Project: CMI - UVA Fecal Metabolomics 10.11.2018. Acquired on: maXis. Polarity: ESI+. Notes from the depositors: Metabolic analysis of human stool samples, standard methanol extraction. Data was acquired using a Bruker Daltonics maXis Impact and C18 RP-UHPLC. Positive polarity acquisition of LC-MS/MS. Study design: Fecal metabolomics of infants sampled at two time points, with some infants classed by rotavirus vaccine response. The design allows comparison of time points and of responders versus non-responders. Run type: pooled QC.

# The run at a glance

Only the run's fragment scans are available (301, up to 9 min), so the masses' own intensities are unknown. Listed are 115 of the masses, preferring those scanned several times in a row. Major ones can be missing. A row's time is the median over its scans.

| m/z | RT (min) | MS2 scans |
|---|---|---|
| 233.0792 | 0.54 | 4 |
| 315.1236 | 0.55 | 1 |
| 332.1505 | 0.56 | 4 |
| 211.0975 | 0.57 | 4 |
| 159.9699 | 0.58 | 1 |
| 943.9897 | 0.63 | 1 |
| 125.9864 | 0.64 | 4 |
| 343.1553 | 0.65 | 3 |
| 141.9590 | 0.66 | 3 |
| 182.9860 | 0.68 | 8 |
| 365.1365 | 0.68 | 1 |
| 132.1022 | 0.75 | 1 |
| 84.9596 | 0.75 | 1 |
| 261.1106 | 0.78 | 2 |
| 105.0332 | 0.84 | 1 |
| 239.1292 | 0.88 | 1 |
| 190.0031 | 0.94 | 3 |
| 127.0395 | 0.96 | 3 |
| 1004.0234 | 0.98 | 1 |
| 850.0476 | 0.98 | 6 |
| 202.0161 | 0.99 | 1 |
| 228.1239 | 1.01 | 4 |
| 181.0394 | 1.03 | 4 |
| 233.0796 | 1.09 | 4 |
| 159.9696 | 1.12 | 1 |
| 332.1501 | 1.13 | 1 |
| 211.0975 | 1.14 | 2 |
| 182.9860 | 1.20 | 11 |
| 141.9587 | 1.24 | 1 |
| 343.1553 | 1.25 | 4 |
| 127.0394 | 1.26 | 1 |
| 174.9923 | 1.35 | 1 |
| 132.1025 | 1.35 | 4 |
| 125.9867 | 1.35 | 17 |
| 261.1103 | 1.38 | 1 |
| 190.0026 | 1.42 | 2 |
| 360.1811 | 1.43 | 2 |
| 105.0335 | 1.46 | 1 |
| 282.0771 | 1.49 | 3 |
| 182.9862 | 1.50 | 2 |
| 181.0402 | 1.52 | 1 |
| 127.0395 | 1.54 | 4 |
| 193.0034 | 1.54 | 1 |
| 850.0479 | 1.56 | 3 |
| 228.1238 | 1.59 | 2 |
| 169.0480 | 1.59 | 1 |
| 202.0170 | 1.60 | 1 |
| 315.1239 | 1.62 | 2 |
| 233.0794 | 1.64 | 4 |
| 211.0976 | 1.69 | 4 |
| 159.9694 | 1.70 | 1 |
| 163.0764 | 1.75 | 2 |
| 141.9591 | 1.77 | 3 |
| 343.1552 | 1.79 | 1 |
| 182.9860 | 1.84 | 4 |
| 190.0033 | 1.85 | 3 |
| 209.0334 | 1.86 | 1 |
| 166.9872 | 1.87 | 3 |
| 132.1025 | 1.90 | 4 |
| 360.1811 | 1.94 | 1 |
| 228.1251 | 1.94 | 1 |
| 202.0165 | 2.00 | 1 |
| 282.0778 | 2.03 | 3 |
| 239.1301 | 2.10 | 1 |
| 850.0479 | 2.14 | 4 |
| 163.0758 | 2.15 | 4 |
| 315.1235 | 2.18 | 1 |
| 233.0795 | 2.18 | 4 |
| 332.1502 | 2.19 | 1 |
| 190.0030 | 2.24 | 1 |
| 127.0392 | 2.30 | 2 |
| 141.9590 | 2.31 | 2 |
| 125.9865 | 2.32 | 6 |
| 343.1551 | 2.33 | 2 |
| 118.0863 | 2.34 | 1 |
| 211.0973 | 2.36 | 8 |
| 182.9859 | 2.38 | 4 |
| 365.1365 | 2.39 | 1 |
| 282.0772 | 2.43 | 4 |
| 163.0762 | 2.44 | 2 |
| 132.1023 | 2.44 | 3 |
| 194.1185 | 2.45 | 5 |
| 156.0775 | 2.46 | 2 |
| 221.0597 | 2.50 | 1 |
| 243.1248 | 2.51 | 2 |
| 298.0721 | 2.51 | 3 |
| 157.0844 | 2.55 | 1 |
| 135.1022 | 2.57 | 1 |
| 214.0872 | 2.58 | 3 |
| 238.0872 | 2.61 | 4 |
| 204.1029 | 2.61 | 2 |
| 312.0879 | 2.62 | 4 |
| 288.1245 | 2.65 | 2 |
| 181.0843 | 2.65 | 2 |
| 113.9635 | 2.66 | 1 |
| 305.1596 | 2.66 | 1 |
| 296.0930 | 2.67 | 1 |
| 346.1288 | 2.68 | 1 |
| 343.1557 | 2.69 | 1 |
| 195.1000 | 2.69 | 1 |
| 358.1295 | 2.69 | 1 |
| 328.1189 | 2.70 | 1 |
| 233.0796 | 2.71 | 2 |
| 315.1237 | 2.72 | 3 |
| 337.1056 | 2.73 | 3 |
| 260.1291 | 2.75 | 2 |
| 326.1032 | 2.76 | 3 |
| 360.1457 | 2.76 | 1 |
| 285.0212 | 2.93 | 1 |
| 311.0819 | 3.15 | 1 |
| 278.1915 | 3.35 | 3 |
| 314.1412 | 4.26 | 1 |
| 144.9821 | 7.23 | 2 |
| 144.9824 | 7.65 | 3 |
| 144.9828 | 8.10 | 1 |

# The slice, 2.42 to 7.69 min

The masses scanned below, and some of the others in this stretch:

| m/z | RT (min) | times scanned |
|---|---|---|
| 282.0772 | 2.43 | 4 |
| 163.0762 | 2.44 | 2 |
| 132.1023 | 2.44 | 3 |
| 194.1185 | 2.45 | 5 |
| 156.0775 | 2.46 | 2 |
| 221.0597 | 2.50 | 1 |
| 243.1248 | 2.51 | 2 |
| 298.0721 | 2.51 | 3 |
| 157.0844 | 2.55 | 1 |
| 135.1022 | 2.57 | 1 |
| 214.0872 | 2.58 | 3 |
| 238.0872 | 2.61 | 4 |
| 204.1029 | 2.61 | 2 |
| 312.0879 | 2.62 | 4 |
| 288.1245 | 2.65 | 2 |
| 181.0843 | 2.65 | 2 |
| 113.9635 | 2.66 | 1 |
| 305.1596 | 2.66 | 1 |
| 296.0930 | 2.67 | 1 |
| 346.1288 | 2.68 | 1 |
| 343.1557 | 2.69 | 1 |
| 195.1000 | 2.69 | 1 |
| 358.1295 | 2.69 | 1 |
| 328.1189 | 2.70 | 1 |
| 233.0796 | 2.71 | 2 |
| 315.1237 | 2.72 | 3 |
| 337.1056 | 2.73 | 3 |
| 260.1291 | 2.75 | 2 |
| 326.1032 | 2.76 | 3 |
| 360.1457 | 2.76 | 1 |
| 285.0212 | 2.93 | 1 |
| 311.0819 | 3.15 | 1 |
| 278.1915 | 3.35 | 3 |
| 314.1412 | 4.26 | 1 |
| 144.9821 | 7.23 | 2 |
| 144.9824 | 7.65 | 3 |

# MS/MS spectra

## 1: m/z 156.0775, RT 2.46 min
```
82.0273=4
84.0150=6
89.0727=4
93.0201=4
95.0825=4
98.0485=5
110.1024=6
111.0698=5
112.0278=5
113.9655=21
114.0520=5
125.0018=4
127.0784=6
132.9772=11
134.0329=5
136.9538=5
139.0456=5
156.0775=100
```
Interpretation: Ion formula probably C6H10N3O2+. This scan alone may not settle the call.

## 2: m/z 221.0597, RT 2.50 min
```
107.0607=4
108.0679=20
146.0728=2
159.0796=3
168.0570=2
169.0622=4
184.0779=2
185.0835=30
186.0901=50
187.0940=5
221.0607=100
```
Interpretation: Likely formula C10H9ClN4 ([M+H]+, ion C10H10ClN4+). (p = 0.94).
Assigned peaks:
- 221.0607 C10H10ClN4+ precursor
- 186.0901 C10H10N4+•
- 185.0835 C10H9N4+ loss of HCl
- 108.0679 C6H8N2+•
- 107.0607 C6H7N2+
Possible structures for C10H9ClN4 [M+H]+ (probability):
- 4-N-(6-chloropyridazin-3-yl)benzene-1,4-diamine, Nc1ccc(Nc2ccc(Cl)nn2)cc1 (0.29)
- 4-N-(5-chloropyrimidin-2-yl)benzene-1,4-diamine, Nc1ccc(Nc2ncc(Cl)cn2)cc1 (0.04)
- Nc1ccc(Nc2nccc(Cl)n2)cc1 (in silico) (0.03)
- other (0.64)

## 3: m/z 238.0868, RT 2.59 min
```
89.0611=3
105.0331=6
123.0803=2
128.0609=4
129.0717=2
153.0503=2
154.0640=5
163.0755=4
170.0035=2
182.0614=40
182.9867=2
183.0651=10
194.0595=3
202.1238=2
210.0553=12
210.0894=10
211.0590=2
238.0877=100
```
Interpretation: Ion formula probably C15H12NO2+. This spectrum alone may not be enough to confirm it. (p = 0.69).
Assigned peaks:
- 238.0877 C15H12NO2+ precursor
- 210.0553 C13H8NO2+ loss of C2H4
- 194.0595 C13H8NO+ loss of C2H4O
- 182.0614 C12H8NO+ loss of C3H4O
- 105.0331 C7H5O+

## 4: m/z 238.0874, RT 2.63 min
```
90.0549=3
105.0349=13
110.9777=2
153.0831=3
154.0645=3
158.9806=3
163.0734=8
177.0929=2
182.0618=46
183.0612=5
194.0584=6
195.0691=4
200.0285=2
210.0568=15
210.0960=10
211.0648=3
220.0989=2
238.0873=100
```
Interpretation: Ion formula C15H12NO2+; adduct and structure open. This scan alone may not settle the call.

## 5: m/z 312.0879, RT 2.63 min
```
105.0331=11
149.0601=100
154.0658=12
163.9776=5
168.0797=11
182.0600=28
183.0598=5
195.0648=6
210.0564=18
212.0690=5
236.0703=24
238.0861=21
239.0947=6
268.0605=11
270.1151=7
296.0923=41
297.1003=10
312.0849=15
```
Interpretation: Ion formula probably C17H14NO5+. (p = 0.80).
Assigned peaks:
- 312.0849 C17H14NO5+ precursor
- 268.0605 C15H10NO4+ loss of C2H4O
- 238.0861 C15H12NO2+ loss of C2H2O3
- 236.0703 C15H10NO2+ loss of C2H4O3
- 210.0564 C13H8NO2+
- 182.0600 C12H8NO+
- 154.0658 C11H8N+
- 149.0601 C9H9O2+
- 105.0331 C7H5O+

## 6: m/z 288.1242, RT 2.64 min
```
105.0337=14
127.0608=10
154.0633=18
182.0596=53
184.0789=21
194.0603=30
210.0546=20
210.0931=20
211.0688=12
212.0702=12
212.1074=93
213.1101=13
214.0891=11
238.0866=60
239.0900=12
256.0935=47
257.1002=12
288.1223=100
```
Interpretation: Likely formula C16H17NO4 ([M+H]+, ion C16H18NO4+). (p = 0.93).
Assigned peaks:
- 288.1223 C16H18NO4+ precursor
- 238.0866 C15H12NO2+
- 212.1074 C14H14NO+ loss of C2H4O3
- 212.0702 C13H10NO2+ loss of C3H8O2
- 210.0931 C14H12NO+ loss of C2H6O3
- 210.0546 C13H8NO2+
- 194.0603 C13H8NO+
- 182.0596 C12H8NO+
- 154.0633 C8H10O3+•
- 105.0337 C7H5O+

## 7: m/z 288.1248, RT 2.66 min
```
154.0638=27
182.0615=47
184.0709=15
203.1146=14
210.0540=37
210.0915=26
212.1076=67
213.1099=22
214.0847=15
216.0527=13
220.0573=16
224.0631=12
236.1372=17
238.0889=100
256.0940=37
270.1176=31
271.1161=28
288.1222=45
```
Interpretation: Likely formula C16H17NO4 ([M+H]+, ion C16H18NO4+). Some main peaks are unassigned, so the spectrum may be mixed.

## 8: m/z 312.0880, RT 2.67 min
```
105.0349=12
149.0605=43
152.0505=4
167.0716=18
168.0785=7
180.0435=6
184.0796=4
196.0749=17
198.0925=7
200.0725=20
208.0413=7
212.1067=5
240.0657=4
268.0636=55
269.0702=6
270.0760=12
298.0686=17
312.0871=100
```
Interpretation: Ion formula probably C17H14NO5+. (p = 0.51).
Assigned peaks:
- 312.0871 C17H14NO5+ precursor
- 270.0760 C15H12NO4+ loss of C2H2O
- 269.0702 C15H11NO4+•
- 240.0657 C14H10NO3+ loss of C3H4O2
- 212.1067 C14H14NO+ loss of C3O4
- 200.0725 C12H10NO2+
- 198.0925 C13H12NO+
- 196.0749 C13H10NO+
- 152.0505 C11H6N+
- 149.0605 C9H9O2+
- 105.0349 C7H5O+

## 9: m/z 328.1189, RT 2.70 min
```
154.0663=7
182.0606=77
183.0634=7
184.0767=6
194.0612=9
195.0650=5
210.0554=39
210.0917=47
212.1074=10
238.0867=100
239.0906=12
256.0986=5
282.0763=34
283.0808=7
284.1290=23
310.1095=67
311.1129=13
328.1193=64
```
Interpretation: Likely formula C18H17NO5 ([M+H]+, ion C18H18NO5+). (p = 0.92).
Assigned peaks:
- 328.1193 C18H18NO5+ precursor
- 310.1095 C18H16NO4+ loss of H2O
- 284.1290 C17H18NO3+ loss of CO2
- 282.0763 C16H12NO4+ loss of C2H6O
- 256.0986 C15H14NO3+ loss of C3H4O2
- 238.0867 C15H12NO2+ loss of C3H6O3
- 212.1074 C14H14NO+
- 210.0917 C14H12NO+
- 210.0554 C13H8NO2+
- 195.0650 C10H11O4+
- 194.0612 C13H8NO+
- 184.0767 C12H10NO+
- 182.0606 C12H8NO+
- 154.0663 C11H8N+

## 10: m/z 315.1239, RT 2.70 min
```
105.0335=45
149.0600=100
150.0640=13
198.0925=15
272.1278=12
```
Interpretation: Likely Diethylene glycol dibenzoate, O=C(OCCOCCOC(=O)c1ccccc1)c1ccccc1 (C18H18O5, [M+H]+). This scan alone may not settle the call. (p = 0.74).
Assigned peaks:
- 149.0600 C9H9O2+ (piece *CCOC(=O)c1ccccc1)
- 105.0335 C7H5O+ benzoyl
Possible structures for C18H18O5 [M+H]+ (probability):
- Diethylene glycol dibenzoate, O=C(OCCOCCOC(=O)c1ccccc1)c1ccccc1 (0.74)
- other (0.26)

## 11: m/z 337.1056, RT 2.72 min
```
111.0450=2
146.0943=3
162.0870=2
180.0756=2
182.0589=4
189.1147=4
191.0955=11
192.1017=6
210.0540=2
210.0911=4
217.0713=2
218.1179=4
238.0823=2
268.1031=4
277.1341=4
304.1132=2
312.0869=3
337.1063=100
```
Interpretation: Appears at about the same time as scan 10, and the two masses fit one molecule, C18H18O5, as [M+H]+ there and [M+Na]+ here. The ion is then C18H18NaO5+.

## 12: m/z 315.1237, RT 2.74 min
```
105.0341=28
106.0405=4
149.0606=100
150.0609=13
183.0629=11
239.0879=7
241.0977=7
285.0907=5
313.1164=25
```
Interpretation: Likely Diethylene glycol dibenzoate, O=C(OCCOCCOC(=O)c1ccccc1)c1ccccc1 (C18H18O5, [M+H]+). (p = 0.79).
Assigned peaks:
- 149.0606 C9H9O2+ (piece *CCOC(=O)c1ccccc1)
- 105.0341 C7H5O+ benzoyl
Possible structures for C18H18O5 [M+H]+ (probability):
- Diethylene glycol dibenzoate, O=C(OCCOCCOC(=O)c1ccccc1)c1ccccc1 (0.79)
- other (0.21)

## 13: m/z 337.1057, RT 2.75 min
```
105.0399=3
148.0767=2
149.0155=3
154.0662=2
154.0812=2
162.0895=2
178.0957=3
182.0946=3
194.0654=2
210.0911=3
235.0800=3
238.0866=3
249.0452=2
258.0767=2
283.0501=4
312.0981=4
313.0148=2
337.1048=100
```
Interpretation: Elutes with scan 10, and together they fit one molecule, C18H18O5, as [M+H]+ there and [M+Na]+ here. The ion is then C18H18NaO5+.

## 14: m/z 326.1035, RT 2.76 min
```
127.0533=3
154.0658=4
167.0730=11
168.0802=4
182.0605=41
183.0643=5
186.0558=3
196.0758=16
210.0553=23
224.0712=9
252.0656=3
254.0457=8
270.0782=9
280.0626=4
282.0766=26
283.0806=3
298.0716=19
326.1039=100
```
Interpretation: Likely formula C18H15NO5 ([M+H]+, ion C18H16NO5+). (p = 0.73).
Assigned peaks:
- 326.1039 C18H16NO5+ precursor
- 298.0716 C16H12NO5+ loss of C2H4
- 282.0766 C16H12NO4+ loss of C2H4O
- 280.0626 C16H10NO4+ loss of C2H6O
- 270.0782 C15H12NO4+ loss of C3H4O
- 254.0457 C14H8NO4+ loss of C4H8O
- 252.0656 C15H10NO3+ loss of C3H6O2
- 224.0712 C14H10NO2+
- 210.0553 C13H8NO2+
- 196.0758 C13H10NO+
- 186.0558 C11H8NO2+
- 182.0605 C12H8NO+
- 168.0802 C12H10N+
- 167.0730 C12H9N+•
- 154.0658 C11H8N+
- 127.0533 C10H7+

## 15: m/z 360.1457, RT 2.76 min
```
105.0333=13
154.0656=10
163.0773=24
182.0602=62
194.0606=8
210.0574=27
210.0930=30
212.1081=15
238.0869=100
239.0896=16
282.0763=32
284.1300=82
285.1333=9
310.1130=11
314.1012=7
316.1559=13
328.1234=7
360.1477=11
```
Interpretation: Likely formula C19H21NO6 ([M+H]+, ion C19H22NO6+). (p = 0.95).
Assigned peaks:
- 360.1477 C19H22NO6+ precursor
- 316.1559 C18H22NO4+ loss of CO2
- 314.1012 C17H16NO5+ loss of C2H6O
- 284.1300 C17H18NO3+ loss of C2H4O3
- 282.0763 C16H12NO4+
- 238.0869 C15H12NO2+
- 212.1081 C14H14NO+
- 210.0930 C14H12NO+
- 194.0606 C13H8NO+
- 182.0602 C12H8NO+
- 154.0656 C11H8N+
- 105.0333 C7H5O+

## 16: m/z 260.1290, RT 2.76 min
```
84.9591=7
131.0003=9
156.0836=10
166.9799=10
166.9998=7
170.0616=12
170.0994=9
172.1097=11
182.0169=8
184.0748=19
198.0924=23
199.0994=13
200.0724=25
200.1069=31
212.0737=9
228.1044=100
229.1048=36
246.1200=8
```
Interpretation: Likely formula C15H17NO3 ([M+H]+, ion C15H18NO3+).

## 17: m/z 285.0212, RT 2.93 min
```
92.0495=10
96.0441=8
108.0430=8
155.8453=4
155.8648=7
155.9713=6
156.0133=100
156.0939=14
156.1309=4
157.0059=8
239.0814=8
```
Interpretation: Likely Sulfachloropyridazine, Nc1ccc(S(=O)(=O)Nc2ccc(Cl)nn2)cc1 (C10H9ClN4O2S, [M+H]+).

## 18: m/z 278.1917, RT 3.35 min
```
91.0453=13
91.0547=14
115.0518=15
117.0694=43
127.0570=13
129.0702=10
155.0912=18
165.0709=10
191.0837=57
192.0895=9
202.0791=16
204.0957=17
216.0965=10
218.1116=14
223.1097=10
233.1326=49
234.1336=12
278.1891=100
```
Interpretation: Ion formula C20H24N+; adduct and structure open.

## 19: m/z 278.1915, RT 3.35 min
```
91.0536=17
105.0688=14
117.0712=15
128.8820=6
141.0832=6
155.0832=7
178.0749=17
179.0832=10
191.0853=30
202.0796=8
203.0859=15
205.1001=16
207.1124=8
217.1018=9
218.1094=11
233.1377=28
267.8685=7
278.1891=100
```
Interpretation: Ion formula C20H24N+; adduct and structure open. This scan alone may not settle the call.

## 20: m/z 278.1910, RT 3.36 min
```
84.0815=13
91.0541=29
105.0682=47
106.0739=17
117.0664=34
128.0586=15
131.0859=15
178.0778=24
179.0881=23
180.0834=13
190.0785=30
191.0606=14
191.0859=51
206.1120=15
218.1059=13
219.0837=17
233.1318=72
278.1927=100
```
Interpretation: Ion formula C20H24N+; adduct and structure open. This scan alone may not settle the call.

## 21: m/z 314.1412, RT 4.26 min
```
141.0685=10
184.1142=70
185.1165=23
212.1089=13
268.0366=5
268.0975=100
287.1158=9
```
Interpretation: Likely Coumarin 314, CCOC(=O)c1cc2cc3c4c(c2oc1=O)CCCN4CCC3 (C18H19NO4, [M+H]+). (p = 0.90).
Assigned peaks:
- 268.0975 C16H14NO3+ loss of C2H6O
- 212.1089 C14H14NO+
Possible structures for C18H19NO4 [M+H]+ (probability):
- Coumarin 314, CCOC(=O)c1cc2cc3c4c(c2oc1=O)CCCN4CCC3 (0.90)
- other (0.10)

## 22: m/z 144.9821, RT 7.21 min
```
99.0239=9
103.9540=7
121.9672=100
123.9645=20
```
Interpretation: Ion formula probably C2H7ClO3P+. Some main peaks are unassigned, so the spectrum may be mixed.

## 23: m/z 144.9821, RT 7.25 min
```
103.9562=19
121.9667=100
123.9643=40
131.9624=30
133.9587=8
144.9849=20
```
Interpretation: Likely inorganic or metal-containing ion. (p = 0.80)

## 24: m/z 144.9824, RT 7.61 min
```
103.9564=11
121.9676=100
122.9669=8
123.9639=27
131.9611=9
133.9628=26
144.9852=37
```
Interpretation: Likely inorganic or metal-containing ion. (p = 0.80)

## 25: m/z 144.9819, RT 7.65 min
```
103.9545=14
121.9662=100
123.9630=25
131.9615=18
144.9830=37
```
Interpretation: Likely inorganic or metal-containing ion. (p = 0.80)

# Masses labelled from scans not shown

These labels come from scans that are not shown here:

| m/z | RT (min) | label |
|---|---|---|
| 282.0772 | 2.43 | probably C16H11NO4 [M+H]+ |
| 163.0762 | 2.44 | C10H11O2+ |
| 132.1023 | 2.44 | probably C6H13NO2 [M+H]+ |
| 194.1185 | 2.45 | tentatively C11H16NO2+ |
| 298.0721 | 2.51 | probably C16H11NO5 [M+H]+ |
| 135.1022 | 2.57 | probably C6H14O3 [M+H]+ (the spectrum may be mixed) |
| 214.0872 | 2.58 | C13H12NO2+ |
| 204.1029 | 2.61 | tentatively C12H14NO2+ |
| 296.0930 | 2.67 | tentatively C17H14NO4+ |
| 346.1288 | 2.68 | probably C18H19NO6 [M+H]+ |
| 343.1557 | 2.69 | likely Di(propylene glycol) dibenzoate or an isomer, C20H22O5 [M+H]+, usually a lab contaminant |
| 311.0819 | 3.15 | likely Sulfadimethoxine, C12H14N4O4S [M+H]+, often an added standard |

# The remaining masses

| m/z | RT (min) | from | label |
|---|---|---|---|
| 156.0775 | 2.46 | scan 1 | tentatively C6H10N3O2+ |
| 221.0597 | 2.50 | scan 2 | probably C10H9ClN4 [M+H]+ |
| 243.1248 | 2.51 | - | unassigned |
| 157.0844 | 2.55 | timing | probably [M+Na]+ of the molecule that gives 135.1022 (C6H14O3) |
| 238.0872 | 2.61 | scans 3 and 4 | tentatively C15H12NO2+ |
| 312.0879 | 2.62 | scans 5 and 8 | tentatively C17H14NO5+ |
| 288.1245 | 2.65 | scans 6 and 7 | probably C16H17NO4 [M+H]+ |
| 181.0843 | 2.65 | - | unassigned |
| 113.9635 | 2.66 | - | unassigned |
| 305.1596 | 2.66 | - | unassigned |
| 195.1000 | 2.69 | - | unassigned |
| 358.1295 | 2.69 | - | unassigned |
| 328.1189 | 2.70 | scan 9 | probably C18H17NO5 [M+H]+ |
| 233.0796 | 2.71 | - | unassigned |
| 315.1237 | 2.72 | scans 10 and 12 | likely Diethylene glycol dibenzoate, C18H18O5 [M+H]+, usually a lab contaminant |
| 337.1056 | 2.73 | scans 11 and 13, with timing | probably [M+Na]+ of the molecule that gives 315.1237 (likely Diethylene glycol dibenzoate), usually a lab contaminant |
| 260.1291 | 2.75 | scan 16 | probably C15H17NO3 [M+H]+ |
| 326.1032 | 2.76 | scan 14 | probably C18H15NO5 [M+H]+ |
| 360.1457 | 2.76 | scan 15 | probably C19H21NO6 [M+H]+ |
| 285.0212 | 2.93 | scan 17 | likely Sulfachloropyridazine, C10H9ClN4O2S [M+H]+, often an added standard |
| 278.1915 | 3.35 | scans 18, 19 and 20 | probably C20H24N+ |
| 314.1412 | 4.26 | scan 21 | likely Coumarin 314, C18H19NO4 [M+H]+, usually a lab contaminant |
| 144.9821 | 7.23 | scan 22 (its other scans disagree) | tentatively C2H7ClO3P+ (the spectrum may be mixed) |
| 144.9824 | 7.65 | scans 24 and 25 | probably an inorganic or metal-containing ion |

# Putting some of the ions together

- At 2.57 min, 2 masses probably come from one molecule, C6H14O3: 135.1022 [M+H]+ and 157.0844 [M+Na]+.
- At 2.72 min, 2 masses probably come from one molecule, likely Diethylene glycol dibenzoate (C18H18O5), usually a lab contaminant: 315.1237 [M+H]+ and 337.1056 [M+Na]+.